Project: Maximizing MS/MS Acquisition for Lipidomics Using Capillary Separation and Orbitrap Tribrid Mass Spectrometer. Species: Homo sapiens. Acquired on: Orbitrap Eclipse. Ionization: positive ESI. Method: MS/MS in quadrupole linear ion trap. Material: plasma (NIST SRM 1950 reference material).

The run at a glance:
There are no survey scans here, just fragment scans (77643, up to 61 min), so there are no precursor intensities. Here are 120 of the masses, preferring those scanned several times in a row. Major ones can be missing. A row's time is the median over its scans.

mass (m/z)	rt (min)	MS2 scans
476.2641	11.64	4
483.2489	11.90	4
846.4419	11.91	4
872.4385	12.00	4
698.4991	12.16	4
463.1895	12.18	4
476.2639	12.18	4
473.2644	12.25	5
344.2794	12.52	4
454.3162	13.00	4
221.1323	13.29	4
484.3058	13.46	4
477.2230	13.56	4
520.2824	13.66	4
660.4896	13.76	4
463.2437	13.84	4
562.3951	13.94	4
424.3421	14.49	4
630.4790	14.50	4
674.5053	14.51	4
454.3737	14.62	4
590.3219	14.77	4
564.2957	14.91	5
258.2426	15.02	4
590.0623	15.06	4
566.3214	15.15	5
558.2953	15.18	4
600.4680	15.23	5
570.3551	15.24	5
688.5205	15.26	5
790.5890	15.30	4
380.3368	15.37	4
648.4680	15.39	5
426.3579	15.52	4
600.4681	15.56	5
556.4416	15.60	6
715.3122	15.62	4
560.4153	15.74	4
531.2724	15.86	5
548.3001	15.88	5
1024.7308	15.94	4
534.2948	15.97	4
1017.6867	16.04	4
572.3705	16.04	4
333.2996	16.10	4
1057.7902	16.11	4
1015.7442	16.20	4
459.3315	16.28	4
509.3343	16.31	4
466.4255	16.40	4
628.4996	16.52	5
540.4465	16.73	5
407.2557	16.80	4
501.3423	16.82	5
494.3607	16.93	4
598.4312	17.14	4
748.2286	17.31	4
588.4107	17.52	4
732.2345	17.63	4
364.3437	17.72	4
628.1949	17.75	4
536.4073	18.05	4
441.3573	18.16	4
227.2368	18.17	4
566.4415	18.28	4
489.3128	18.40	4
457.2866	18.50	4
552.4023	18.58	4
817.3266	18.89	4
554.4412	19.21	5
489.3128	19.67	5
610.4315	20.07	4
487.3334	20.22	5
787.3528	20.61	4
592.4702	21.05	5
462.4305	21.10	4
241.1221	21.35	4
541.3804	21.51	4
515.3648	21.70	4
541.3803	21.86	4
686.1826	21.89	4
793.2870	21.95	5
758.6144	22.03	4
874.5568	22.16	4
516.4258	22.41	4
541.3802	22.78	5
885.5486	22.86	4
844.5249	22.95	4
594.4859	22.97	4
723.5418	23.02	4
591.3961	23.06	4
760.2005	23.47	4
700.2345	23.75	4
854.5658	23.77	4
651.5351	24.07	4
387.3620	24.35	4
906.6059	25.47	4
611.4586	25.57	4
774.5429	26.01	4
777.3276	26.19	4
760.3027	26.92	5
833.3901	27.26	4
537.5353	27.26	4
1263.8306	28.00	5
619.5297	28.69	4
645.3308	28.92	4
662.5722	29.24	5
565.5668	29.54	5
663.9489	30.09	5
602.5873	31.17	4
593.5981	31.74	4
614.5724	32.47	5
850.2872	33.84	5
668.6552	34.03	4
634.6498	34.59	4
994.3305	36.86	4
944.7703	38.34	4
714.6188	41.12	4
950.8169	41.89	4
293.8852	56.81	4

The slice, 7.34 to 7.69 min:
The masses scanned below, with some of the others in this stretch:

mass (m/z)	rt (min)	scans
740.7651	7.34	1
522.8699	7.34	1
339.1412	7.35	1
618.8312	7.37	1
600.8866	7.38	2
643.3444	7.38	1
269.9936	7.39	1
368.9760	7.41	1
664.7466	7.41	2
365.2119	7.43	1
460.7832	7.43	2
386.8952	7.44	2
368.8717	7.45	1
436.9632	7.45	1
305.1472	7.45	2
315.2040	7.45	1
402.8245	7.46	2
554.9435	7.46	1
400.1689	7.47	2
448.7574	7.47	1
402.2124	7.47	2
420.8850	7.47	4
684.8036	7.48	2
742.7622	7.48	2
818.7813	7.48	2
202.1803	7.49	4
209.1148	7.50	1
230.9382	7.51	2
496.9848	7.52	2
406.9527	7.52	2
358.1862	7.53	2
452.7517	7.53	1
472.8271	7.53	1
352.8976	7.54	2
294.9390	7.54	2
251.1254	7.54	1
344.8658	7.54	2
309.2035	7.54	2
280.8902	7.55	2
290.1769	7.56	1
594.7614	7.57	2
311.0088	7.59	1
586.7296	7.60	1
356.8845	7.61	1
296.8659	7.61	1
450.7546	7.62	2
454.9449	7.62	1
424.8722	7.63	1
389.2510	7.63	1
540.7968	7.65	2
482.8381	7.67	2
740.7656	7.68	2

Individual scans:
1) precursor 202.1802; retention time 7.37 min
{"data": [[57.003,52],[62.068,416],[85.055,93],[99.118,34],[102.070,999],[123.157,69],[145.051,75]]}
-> Ion formula probably C11H24NO2+. Some main peaks are unassigned, so the spectrum may be mixed.

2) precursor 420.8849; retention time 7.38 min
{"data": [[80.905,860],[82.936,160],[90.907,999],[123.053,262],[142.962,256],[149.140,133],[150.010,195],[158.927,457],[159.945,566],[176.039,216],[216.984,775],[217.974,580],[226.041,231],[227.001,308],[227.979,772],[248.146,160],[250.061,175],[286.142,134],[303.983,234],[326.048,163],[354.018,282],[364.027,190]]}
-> Likely inorganic or metal-containing ion. This scan alone may not settle the call. (p = 0.78)

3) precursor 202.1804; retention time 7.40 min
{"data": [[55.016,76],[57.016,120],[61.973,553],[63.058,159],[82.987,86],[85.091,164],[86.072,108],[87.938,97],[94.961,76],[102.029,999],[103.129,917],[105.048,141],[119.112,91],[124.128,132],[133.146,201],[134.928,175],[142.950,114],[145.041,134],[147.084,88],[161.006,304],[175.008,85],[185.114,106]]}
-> Ion formula probably C11H24NO2+. Some main peaks are unassigned, so the spectrum may be mixed.

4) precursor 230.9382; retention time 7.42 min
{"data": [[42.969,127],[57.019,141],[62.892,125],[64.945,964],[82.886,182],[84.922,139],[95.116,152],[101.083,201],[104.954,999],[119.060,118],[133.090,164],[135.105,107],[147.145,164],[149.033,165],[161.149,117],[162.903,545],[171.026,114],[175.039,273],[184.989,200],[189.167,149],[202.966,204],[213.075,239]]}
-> Not annotated.

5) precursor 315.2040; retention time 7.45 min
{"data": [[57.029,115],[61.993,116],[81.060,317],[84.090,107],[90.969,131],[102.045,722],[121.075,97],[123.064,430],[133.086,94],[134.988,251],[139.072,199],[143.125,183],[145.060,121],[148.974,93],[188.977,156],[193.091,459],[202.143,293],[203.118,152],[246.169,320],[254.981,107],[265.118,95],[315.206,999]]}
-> No confident match or formula.

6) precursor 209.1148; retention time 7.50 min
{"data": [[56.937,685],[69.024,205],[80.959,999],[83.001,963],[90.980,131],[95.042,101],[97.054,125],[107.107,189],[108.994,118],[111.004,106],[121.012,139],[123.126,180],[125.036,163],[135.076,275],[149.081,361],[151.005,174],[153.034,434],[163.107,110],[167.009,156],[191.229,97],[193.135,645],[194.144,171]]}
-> Unknown.

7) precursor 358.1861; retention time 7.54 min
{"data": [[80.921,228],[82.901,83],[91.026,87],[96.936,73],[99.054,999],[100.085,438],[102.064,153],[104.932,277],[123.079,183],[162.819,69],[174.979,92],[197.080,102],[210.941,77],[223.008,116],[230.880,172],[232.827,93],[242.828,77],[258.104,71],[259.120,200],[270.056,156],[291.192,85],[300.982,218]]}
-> The ion is C17H28NO7+. This scan alone may not settle the call. Some main peaks are unassigned, so the spectrum may be mixed.

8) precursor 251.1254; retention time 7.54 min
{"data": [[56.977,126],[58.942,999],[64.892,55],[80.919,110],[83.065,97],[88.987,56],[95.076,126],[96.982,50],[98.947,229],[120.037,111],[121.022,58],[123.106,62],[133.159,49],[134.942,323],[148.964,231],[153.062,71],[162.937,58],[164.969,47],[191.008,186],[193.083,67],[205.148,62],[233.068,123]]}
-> Ion formula probably C12H20NaO4+. Some main peaks are unassigned, so the spectrum may be mixed.

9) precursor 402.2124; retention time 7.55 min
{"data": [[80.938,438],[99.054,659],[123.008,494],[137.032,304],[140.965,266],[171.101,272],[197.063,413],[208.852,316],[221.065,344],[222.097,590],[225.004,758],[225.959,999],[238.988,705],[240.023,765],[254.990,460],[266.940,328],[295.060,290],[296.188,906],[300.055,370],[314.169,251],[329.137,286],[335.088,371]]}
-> Likely siloxane background ion. This scan alone may not settle the call. (p = 0.93)

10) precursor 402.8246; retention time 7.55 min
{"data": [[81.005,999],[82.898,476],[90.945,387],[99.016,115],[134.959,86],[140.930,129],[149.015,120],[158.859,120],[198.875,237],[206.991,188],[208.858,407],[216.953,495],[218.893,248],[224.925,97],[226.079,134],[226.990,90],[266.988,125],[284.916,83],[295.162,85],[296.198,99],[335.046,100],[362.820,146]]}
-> Likely inorganic or metal-containing ion. This scan alone may not settle the call. (p = 0.78)

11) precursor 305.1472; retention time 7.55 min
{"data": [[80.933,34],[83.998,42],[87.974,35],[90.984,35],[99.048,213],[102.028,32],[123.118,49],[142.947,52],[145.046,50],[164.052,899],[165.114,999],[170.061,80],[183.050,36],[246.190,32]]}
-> The ion is C14H22N2NaO4+. This scan alone may not settle the call. Some main peaks are unassigned, so the spectrum may be mixed.

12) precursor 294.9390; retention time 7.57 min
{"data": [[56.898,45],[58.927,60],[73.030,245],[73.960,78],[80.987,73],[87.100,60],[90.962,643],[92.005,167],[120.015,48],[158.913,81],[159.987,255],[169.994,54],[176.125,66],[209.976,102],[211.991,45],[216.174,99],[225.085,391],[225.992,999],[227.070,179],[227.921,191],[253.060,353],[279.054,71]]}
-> Likely salt cluster ion. This scan alone may not settle the call. (p = 0.87)

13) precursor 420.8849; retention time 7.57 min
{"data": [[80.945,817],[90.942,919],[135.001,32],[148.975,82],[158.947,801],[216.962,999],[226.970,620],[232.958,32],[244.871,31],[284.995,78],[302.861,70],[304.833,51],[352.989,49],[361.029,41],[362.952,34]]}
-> Likely inorganic or metal-containing ion. (p = 0.65)

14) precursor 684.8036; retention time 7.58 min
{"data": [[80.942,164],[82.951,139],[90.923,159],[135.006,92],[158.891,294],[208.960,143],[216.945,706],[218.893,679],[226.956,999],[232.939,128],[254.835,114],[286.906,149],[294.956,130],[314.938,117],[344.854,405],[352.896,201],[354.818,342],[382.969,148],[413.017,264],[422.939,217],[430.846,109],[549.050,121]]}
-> Likely inorganic or metal-containing ion. (p = 0.65)

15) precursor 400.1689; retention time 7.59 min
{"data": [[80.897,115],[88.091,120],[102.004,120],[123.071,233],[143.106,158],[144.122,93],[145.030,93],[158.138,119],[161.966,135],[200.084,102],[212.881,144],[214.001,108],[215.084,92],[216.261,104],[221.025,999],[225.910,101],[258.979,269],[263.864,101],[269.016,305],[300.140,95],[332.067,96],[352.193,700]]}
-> Ion formula probably C21H26N3O3S+.

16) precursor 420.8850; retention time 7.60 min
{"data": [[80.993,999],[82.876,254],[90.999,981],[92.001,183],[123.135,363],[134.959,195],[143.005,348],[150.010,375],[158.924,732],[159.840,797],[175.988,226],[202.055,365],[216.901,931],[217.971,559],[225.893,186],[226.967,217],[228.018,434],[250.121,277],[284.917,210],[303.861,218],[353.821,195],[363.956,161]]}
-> Likely inorganic or metal-containing ion. This scan alone may not settle the call. (p = 0.78)

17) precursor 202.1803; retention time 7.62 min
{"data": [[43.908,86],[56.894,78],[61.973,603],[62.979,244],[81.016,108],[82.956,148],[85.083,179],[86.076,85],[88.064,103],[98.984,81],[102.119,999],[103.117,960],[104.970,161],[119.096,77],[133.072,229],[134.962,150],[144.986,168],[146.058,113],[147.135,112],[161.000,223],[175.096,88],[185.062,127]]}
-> Ion formula probably C11H24NO2+. Some main peaks are unassigned, so the spectrum may be mixed.

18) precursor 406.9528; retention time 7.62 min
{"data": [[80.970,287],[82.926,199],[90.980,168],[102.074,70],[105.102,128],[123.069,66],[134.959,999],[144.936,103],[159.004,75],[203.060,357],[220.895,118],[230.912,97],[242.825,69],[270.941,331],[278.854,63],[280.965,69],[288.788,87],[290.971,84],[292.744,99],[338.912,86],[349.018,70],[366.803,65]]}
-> Likely inorganic or metal-containing ion. (p = 0.65)

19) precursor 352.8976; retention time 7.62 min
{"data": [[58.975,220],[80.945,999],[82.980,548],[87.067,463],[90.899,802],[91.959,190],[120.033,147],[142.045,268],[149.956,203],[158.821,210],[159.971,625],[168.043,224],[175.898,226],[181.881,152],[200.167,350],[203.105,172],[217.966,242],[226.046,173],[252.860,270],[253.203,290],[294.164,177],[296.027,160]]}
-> Likely inorganic or metal-containing ion. This scan alone may not settle the call. (p = 0.78)

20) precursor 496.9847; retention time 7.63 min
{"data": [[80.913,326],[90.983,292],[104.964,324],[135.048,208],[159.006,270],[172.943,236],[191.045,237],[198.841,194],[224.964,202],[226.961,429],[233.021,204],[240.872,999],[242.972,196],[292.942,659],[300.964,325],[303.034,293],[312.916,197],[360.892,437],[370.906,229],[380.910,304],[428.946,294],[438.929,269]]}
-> Likely inorganic or metal-containing ion. (p = 0.65)

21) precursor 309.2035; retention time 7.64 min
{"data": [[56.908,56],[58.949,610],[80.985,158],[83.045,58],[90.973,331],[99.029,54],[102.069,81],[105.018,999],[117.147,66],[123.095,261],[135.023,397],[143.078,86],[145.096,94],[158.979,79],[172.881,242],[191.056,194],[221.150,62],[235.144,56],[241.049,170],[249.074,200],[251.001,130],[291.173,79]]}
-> Ion formula probably C16H30NaO4+.

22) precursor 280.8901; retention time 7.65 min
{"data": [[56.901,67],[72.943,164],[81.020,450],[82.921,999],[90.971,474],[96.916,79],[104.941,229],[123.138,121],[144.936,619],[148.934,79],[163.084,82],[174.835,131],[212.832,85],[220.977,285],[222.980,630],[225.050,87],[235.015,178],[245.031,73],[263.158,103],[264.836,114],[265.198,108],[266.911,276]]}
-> Likely inorganic or metal-containing ion. (p = 0.65)

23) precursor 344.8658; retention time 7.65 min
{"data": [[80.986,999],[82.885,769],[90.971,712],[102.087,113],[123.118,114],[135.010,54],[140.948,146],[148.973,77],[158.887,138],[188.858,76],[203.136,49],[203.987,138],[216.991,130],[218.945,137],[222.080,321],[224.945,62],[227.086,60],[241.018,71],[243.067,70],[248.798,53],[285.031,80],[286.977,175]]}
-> Likely inorganic or metal-containing ion. This scan alone may not settle the call. (p = 0.78)

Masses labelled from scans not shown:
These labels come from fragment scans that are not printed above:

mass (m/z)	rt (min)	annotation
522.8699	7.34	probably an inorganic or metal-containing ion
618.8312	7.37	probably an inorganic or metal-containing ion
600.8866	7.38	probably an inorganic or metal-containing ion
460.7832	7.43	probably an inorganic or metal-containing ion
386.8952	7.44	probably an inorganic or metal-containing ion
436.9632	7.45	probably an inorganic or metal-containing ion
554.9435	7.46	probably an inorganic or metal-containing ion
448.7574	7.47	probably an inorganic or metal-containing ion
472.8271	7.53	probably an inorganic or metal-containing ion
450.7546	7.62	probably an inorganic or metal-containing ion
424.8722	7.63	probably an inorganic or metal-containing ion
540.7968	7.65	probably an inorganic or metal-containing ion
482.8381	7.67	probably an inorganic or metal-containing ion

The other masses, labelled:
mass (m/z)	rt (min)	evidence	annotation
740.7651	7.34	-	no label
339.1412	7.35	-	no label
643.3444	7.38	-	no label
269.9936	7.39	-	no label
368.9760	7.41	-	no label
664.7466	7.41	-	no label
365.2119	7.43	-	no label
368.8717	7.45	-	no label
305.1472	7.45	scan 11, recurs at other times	probably C14H22N2NaO4+ (the spectrum may be mixed) (perhaps background, or a peak's tail)
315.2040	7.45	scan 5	no label
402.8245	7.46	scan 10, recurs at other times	probably an inorganic or metal-containing ion (perhaps background, or a peak's tail)
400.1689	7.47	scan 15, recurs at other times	tentatively C21H26N3O3S+ (perhaps background, or a peak's tail)
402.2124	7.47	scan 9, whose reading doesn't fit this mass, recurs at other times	no label (perhaps background, or a peak's tail)
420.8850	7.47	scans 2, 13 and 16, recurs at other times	probably an inorganic or metal-containing ion (perhaps background, or a peak's tail)
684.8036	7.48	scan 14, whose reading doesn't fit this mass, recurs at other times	no label (perhaps background, or a peak's tail)
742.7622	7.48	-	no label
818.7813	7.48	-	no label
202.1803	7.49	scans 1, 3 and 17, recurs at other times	tentatively C11H24NO2+ (the spectrum may be mixed) (perhaps background, or a peak's tail)
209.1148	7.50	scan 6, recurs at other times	no label (perhaps background, or a peak's tail)
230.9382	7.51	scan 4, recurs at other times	no label (perhaps background, or a peak's tail)
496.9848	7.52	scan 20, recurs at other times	probably an inorganic or metal-containing ion (perhaps background, or a peak's tail)
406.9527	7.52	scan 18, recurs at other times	probably an inorganic or metal-containing ion (perhaps background, or a peak's tail)
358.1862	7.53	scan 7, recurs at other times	probably C17H28NO7+ (the spectrum may be mixed) (perhaps background, or a peak's tail)
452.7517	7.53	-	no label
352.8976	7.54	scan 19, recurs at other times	probably an inorganic or metal-containing ion (perhaps background, or a peak's tail)
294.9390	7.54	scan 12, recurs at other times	probably a salt cluster ion (perhaps background, or a peak's tail)
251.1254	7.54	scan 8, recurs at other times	tentatively C12H20NaO4+ (the spectrum may be mixed) (perhaps background, or a peak's tail)
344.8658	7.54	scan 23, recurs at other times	probably an inorganic or metal-containing ion (perhaps background, or a peak's tail)
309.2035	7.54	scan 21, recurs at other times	tentatively C16H30NaO4+ (perhaps background, or a peak's tail)
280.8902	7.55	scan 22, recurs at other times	probably an inorganic or metal-containing ion (perhaps background, or a peak's tail)
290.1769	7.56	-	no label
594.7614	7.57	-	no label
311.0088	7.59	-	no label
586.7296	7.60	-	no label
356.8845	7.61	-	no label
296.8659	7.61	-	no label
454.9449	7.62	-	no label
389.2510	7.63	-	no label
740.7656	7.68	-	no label